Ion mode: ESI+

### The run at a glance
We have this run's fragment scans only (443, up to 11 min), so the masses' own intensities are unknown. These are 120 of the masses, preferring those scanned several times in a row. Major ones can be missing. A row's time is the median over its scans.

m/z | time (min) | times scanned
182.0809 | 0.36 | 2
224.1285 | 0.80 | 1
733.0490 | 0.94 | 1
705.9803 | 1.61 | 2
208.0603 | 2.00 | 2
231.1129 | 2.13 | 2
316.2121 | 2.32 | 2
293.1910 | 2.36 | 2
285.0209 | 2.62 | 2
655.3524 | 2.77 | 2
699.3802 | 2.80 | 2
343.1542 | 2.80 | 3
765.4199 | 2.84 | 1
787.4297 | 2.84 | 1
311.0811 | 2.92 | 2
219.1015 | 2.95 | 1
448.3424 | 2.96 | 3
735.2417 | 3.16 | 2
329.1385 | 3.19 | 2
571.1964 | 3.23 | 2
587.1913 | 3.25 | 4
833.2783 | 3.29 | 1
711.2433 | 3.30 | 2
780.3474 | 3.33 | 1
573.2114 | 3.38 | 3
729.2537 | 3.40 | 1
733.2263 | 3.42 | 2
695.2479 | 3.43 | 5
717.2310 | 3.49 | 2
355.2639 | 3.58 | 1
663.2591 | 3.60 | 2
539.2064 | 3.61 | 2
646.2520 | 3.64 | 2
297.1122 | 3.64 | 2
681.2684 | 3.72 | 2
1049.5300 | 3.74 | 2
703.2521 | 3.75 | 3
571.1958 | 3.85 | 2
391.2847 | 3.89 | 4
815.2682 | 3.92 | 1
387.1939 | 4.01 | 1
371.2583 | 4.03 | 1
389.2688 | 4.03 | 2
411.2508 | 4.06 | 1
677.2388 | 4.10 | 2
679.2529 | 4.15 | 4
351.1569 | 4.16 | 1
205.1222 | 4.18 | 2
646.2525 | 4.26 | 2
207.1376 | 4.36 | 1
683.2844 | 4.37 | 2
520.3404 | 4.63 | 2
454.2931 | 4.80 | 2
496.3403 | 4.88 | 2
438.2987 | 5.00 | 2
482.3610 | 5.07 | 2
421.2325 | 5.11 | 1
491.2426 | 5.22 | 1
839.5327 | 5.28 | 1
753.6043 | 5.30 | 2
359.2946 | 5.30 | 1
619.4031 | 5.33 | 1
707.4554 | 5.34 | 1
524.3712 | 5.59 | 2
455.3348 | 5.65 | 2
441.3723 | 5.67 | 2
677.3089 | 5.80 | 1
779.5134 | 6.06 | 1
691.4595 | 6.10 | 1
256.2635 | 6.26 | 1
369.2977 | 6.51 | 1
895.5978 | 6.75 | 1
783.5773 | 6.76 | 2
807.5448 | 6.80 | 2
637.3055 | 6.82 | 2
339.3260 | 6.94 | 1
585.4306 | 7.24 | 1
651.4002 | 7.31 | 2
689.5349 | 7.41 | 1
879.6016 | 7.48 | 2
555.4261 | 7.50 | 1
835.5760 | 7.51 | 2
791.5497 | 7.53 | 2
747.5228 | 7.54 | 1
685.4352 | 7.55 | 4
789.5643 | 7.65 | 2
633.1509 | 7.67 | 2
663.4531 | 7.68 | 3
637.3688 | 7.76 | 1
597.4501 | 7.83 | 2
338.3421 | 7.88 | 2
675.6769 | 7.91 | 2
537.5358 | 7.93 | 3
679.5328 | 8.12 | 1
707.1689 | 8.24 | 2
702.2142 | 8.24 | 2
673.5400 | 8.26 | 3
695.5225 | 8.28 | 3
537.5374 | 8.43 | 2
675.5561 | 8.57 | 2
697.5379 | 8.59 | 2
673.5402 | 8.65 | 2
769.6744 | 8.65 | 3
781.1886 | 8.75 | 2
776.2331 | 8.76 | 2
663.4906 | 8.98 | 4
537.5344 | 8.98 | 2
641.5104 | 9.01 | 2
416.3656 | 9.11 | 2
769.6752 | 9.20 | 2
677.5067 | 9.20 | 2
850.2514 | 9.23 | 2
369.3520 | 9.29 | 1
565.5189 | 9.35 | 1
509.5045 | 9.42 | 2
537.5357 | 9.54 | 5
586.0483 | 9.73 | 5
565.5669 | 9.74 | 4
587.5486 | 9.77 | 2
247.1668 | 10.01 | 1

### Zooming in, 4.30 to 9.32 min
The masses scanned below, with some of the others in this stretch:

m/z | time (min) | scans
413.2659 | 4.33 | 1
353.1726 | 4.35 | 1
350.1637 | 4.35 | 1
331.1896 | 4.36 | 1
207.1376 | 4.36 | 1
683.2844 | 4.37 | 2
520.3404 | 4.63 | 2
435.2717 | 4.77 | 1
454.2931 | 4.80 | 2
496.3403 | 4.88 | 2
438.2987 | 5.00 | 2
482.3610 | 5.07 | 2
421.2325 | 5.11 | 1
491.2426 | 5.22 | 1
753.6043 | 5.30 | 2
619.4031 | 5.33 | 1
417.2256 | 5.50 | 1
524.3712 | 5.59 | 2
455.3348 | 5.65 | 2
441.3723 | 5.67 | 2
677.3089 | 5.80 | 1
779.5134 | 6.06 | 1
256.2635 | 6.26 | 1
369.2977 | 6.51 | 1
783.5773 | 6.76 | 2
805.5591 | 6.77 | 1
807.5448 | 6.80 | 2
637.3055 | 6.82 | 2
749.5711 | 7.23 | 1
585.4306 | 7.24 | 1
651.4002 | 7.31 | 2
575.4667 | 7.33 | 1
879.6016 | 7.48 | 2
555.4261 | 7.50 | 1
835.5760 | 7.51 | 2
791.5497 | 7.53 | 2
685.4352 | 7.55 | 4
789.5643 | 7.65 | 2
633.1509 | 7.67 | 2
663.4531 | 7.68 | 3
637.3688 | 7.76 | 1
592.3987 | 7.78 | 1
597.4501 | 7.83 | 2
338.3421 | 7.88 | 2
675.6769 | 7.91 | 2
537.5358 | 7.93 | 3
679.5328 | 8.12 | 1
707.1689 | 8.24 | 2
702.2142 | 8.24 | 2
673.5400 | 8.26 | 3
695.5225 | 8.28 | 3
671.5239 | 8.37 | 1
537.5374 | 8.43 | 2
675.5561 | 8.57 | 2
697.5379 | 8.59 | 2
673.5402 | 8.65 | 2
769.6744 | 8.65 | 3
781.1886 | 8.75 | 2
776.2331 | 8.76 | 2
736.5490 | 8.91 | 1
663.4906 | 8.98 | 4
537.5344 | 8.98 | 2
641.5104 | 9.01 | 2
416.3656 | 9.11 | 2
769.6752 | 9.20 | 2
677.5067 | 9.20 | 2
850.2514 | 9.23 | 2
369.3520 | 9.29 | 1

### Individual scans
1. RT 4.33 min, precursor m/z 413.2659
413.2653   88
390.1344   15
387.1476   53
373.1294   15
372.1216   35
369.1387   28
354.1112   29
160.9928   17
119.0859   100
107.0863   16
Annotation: The ion is C24H38NaO4+. A better scan would help confirm this.

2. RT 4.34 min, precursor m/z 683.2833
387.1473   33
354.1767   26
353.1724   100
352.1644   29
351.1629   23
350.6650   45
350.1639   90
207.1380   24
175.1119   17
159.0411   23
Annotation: Unknown.

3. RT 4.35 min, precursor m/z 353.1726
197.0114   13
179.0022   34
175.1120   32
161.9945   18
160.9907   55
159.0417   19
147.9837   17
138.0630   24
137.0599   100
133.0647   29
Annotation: [M+Na]+ of C20H26O4; a weak lead is dihydroguaiaretic acid, COc1cc(CC(C)C(C)Cc2ccc(O)c(OC)c2)ccc1O or something close to it.

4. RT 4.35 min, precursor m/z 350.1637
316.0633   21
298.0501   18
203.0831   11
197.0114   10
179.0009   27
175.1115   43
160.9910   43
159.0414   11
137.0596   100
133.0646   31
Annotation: Low-mass fragments fit 137.0596 C8H9O2+.

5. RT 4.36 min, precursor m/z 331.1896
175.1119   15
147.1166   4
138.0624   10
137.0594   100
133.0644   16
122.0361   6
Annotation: Elutes with scan 3, and together they fit one molecule, C20H26O4, as [M+Na]+ there and [M+H]+ here. [M+H]+ of C20H26O4, probably dihydroguaiaretic acid, COc1cc(CC(C)C(C)Cc2ccc(O)c(OC)c2)ccc1O. Confidence 0.73. Class: Dibenzylbutane lignans.
Annotated peaks: 133.0644 = C9H9O+; 137.0594 = C8H9O2+ (piece *Cc1ccc(O)c(OC)c1); 147.1166 = C11H15+; 175.1119 = C12H15O+
Candidates for C20H26O4 [M+H]+, with the chance of each: dihydroguaiaretic acid, COc1cc(CC(C)C(C)Cc2ccc(O)c(OC)c2)ccc1O (73%); something else (27%)

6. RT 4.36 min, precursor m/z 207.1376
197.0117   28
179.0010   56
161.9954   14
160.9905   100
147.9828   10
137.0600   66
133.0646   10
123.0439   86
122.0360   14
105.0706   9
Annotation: Low-mass fragments fit 137.0600 C8H9O2+, 123.0439 C7H7O2+.

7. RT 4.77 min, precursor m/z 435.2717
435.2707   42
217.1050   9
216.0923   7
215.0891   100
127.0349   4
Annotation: Best ion formula, uncertain: C23H40NaO6+. This ion alone may not settle the call. Confidence 0.64.
Annotated peaks: 215.0891 = C8H16NaO5+; 217.1050 = C8H18NaO5+; 435.2707 = C23H40NaO6+ (precursor)

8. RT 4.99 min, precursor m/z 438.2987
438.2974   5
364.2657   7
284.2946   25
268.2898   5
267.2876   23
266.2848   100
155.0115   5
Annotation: Probably LPE O-16:1, C21H44NO6P, as [M+H]+. A better scan would help confirm this. Confidence 0.75.
Annotated peaks: 266.2848 = C18H36N+; 284.2946 = C18H38NO+; 438.2974 = C21H45NO6P+ (precursor)

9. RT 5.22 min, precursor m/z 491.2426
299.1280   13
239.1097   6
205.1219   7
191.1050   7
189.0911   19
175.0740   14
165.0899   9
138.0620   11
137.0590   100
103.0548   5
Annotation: Best ion formula, uncertain: C30H35O6+. Confidence 0.81.
Annotated peaks: 103.0548 = C8H7+; 137.0590 = C8H9O2+; 189.0911 = C12H13O2+; 205.1219 = C13H17O2+; 299.1280 = C18H19O4+

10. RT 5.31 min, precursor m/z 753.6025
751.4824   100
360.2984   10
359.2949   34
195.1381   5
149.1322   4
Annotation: The ion is C48H81O6+. Some main peaks are unassigned, so the spectrum may be mixed.

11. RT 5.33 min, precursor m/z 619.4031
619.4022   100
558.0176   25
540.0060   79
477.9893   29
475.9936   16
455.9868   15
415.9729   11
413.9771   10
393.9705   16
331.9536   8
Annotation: Best ion formula, uncertain: C30H60NaO11+. Some main peaks are unassigned, so the spectrum may be mixed.

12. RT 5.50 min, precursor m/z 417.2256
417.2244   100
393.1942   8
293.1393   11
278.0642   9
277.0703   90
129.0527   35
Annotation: The ion is C22H34NaO6+. A better scan would help confirm this.

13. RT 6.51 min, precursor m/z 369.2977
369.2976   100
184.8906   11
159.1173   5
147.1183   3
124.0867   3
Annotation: Best ion formula, uncertain: C20H42NaO4+. A better scan would help confirm this.

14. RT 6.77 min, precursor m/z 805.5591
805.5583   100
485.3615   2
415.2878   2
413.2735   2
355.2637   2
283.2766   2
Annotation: Best ion formula, uncertain: C48H78NaO8+. This ion alone may not settle the call.

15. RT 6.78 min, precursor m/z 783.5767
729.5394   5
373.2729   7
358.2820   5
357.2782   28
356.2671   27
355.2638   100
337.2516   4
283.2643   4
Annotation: [M+H]+ of C48H78O8; a weak lead is CC(CCC(=O)O)C1CCC2C3C(O)CC4CC(OC(=O)CCC(C)C5CCC6C7C(O)CC8CC(O)CCC8(C)C7CC(O)C56C)CCC4(C)C3CCC12C or something close to it. Confidence 0.51.
Annotated peaks: 337.2516 = C24H33O+; 355.2638 = C24H35O2+; 357.2782 = C24H37O2+; 373.2729 = C24H37O3+
Candidates for C48H78O8 [M+H]+, with the chance of each: CC(CCC(=O)O)C1CCC2C3C(O)CC4CC(OC(=O)CCC(C)C5CCC6C7C(O)CC8CC(O)CCC8(C)C7CC(O)C56C)CCC4(C)C3CCC12C (37%); CC(CCC(=O)OC1CCC2(C)C(C1)CC(O)C1C2CC(O)C2(C)C(C(C)CCC(=O)O)CCC12)C1CCC2C3CCC4CC(O)CCC4(C)C3CC(O)C12C (12%); CC(CCC(=O)OC1CCC2(C)C(C1)CC(O)C1C2CC(O)C2(C)C(C(C)CCC(=O)O)CCC12)C1CCC2C3C(O)CC4CC(O)CCC4(C)C3CCC12C (7%); something else (44%)

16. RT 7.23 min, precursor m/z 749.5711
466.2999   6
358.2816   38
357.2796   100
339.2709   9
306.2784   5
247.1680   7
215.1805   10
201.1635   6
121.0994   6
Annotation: Best ion formula, uncertain: C48H77O6+. A better scan would help confirm this. Confidence 0.90.
Annotated peaks: 201.1635 = C15H21+; 357.2796 = C24H37O2+

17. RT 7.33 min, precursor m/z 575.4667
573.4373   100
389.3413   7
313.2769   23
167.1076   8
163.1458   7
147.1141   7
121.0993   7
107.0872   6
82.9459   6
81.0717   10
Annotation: Best ion formula, uncertain: C36H63O5+. A better scan would help confirm this. Some main peaks are unassigned, so the spectrum may be mixed.

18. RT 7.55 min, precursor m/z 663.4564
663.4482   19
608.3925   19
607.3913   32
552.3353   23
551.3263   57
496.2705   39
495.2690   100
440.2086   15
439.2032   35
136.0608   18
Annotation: The ion is C42H64O4P+. A better scan would help confirm this.

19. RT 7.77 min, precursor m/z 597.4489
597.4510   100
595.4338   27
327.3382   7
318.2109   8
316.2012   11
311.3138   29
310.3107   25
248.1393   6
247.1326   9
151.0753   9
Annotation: The ion is C36H62NaO5+. This ion alone may not settle the call.

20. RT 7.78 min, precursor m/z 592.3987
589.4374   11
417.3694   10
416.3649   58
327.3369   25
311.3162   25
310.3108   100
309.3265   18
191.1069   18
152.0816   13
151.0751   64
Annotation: Neutral losses: C6H8O6 to 416.3649. Low-mass fragments fit 152.0816 C7H10N3O+.

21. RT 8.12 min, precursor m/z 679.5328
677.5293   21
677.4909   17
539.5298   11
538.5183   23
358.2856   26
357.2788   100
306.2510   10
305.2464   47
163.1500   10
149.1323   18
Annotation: Likely inorganic or metal-containing ion. A better scan would help confirm this. Confidence 0.55.

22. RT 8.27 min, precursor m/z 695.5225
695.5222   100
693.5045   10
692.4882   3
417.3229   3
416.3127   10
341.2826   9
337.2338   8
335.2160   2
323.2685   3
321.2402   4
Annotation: Best ion formula, uncertain: C42H72NaO6+. A better scan would help confirm this.

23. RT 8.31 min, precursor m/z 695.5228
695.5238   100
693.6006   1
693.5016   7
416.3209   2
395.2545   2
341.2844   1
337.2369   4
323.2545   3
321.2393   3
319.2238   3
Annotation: Best ion formula, uncertain: C42H72NaO6+. Confidence 0.66.
Annotated peaks: 319.2238 = C18H32NaO3+; 321.2393 = C18H34NaO3+; 323.2545 = C18H36NaO3+; 337.2369 = C20H33O4+; 341.2844 = C24H37O+; 395.2545 = C24H36NaO3+; 695.5238 = C42H72NaO6+ (precursor)
Candidates for C42H72O6 [M+Na]+, with the chance of each: CCCCCCCCC=CCCCCCCCC(=O)OC1CCC2(C)C(C1)CC(O)C1C2CC(O)C2(C)C(C(C)CCC(=O)O)CCC12 (10%); CCCCCCC(O)CCCCCCCCCCC(=O)OC1CCC2(C)C(CCC3C2CC(=O)C2(C)C(C(C)CCC(=O)O)CCC32)C1 (in silico) (6%); something else (84%)

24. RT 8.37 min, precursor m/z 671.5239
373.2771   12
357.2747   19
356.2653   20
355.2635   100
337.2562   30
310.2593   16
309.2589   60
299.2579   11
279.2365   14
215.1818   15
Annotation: Best ion formula, uncertain: C42H71O6+. A better scan would help confirm this.

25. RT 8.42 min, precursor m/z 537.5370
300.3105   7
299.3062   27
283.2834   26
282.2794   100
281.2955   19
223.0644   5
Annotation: [M+H]+ of C34H68N2O2; a weak lead is N-[2-(hexadecanoylamino)ethyl]hexadecanamide, CCCCCCCCCCCCCCCC(=O)NCCNC(=O)CCCCCCCCCCCCCCC or something close to it. Confidence 0.68. Class: Fatty Acyls.
Annotated peaks: 281.2955 = C18H37N2+; 282.2794 = C18H36NO+; 299.3062 = C18H39N2O+

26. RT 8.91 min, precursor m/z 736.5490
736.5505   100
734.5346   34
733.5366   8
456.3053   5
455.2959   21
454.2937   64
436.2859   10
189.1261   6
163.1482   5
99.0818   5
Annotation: Ion C44H75NNaO6+, likely [M+Na]+ of C44H75NO6; structure open.

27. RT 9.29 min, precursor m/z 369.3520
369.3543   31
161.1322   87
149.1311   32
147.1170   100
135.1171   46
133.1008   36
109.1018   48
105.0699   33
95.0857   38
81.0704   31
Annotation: [M+H-H2O]+ of C27H46O; best candidate, uncertain: Cholesterol, CC(C)CCCC(C)C1CCC2C3CC=C4CC(O)CCC4(C)C3CCC12C. Confidence 0.58. Class: Steroids and steroid derivatives.
Annotated peaks: 81.0704 = C6H9+; 95.0857 = C7H11+; 105.0699 = C8H9+; 109.1018 = C8H13+; 133.1008 = C10H13+; 135.1171 = C10H15+; 147.1170 = C11H15+; 161.1322 = C12H17+; 369.3543 = C27H45+ (precursor)
Candidates for C27H46O [M+H-H2O]+, with the chance of each: Cholesterol, CC(C)CCCC(C)C1CCC2C3CC=C4CC(O)CCC4(C)C3CCC12C (58%); something else (42%)

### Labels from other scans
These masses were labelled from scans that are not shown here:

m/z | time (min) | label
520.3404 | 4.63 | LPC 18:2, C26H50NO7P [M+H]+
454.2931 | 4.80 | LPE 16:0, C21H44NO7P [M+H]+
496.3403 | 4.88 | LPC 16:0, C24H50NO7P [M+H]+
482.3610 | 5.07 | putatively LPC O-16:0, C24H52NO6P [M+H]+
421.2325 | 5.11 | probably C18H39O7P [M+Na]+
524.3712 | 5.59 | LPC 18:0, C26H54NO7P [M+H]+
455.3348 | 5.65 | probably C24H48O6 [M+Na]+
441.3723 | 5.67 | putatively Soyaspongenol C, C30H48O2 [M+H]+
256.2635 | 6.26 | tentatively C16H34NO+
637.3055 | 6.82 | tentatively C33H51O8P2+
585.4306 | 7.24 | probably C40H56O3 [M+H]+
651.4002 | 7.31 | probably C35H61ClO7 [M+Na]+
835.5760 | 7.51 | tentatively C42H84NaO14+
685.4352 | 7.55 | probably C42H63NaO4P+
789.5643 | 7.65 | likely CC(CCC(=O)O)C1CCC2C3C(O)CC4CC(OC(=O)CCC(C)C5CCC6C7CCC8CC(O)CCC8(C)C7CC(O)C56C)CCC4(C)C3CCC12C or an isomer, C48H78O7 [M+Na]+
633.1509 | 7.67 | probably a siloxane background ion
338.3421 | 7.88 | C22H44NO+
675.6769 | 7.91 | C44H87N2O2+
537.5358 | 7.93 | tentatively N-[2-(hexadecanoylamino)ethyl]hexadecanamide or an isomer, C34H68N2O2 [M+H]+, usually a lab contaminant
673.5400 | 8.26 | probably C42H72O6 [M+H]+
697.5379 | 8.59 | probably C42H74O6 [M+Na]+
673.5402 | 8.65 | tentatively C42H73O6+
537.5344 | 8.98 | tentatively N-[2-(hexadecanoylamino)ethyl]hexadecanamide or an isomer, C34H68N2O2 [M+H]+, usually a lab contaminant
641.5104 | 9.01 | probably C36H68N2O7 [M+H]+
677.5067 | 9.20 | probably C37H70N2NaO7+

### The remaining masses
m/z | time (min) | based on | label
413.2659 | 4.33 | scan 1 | probably C24H38NaO4+
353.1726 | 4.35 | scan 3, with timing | probably [M+Na]+ of the molecule that gives 331.1896 (likely dihydroguaiaretic acid)
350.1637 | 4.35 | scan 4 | unlabelled
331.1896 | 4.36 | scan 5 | likely dihydroguaiaretic acid, C20H26O4 [M+H]+
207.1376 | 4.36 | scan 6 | unlabelled
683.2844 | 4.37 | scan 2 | unlabelled
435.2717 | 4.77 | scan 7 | tentatively C23H40NaO6+
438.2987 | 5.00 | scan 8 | likely LPE O-16:1, C21H44NO6P [M+H]+
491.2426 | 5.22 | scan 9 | tentatively C30H35O6+
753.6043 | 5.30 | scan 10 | probably C48H81O6+ (the spectrum may be mixed)
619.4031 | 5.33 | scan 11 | tentatively C30H60NaO11+ (the spectrum may be mixed)
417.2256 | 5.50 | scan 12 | probably C22H34NaO6+
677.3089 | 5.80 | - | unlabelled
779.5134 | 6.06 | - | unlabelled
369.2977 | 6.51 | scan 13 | tentatively C20H42NaO4+
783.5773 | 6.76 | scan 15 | tentatively CC(CCC(=O)O)C1CCC2C3C(O)CC4CC(OC(=O)CCC(C)C5CCC6C7C(O)CC8CC(O)CCC8(C)C7CC(O)C56C)CCC4(C)C3CCC12C or an isomer, C48H78O8 [M+H]+
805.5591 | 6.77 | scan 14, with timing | probably [M+Na]+ of the molecule that gives 783.5773 (C48H78O8)
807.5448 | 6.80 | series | probably a PEG-type polymer or detergent, one of a series 44.026 Da apart in neutral mass
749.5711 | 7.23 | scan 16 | tentatively C48H77O6+
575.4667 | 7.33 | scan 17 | tentatively C36H63O5+ (the spectrum may be mixed)
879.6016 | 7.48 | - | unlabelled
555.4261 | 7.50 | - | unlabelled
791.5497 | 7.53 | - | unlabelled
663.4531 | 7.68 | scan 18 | probably C42H64O4P+
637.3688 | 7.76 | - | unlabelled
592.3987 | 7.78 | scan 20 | unlabelled
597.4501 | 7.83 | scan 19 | probably C36H62NaO5+
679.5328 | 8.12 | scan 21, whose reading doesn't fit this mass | unlabelled
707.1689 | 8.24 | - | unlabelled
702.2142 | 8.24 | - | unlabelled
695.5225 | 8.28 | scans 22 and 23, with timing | probably [M+Na]+ of the molecule that gives 673.5400 (C42H72O6)
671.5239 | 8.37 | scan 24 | tentatively C42H71O6+
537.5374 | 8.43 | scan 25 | tentatively N-[2-(hexadecanoylamino)ethyl]hexadecanamide or an isomer, C34H68N2O2 [M+H]+, usually a lab contaminant
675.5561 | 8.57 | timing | probably [M+H]+ of the molecule that gives 697.5379 (C42H74O6)
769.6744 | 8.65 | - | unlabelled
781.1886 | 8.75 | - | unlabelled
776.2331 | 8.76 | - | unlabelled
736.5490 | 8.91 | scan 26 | probably C44H75NO6 [M+Na]+
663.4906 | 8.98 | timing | probably [M+Na]+ of the molecule that gives 641.5104 (C36H68N2O7)
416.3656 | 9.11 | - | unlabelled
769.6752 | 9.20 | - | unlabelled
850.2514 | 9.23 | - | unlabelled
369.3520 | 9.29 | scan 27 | tentatively Cholesterol, C27H46O [M+H-H2O]+

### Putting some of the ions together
- At 4.36 min, 2 masses probably come from one molecule, likely dihydroguaiaretic acid (C20H26O4): 331.1896 [M+H]+ and 353.1726 [M+Na]+.
- At 6.76 min, 2 masses probably come from one molecule, tentatively CC(CCC(=O)O)C1CCC2C3C(O)CC4CC(OC(=O)CCC(C)C5CCC6C7C(O)CC8CC(O)CCC8(C)C7CC(O)C56C)CCC4(C)C3CCC12C or an isomer (C48H78O8): 783.5773 [M+H]+ and 805.5591 [M+Na]+.
- At 8.26 min, 2 masses probably come from one molecule, C42H72O6: 673.5400 [M+H]+ and 695.5225 [M+Na]+.
- At 8.59 min, 2 masses probably come from one molecule, C42H74O6: 697.5379 [M+Na]+ and 675.5561 [M+H]+.
- At 9.01 min, 2 masses probably come from one molecule, C36H68N2O7: 641.5104 [M+H]+ and 663.4906 [M+Na]+.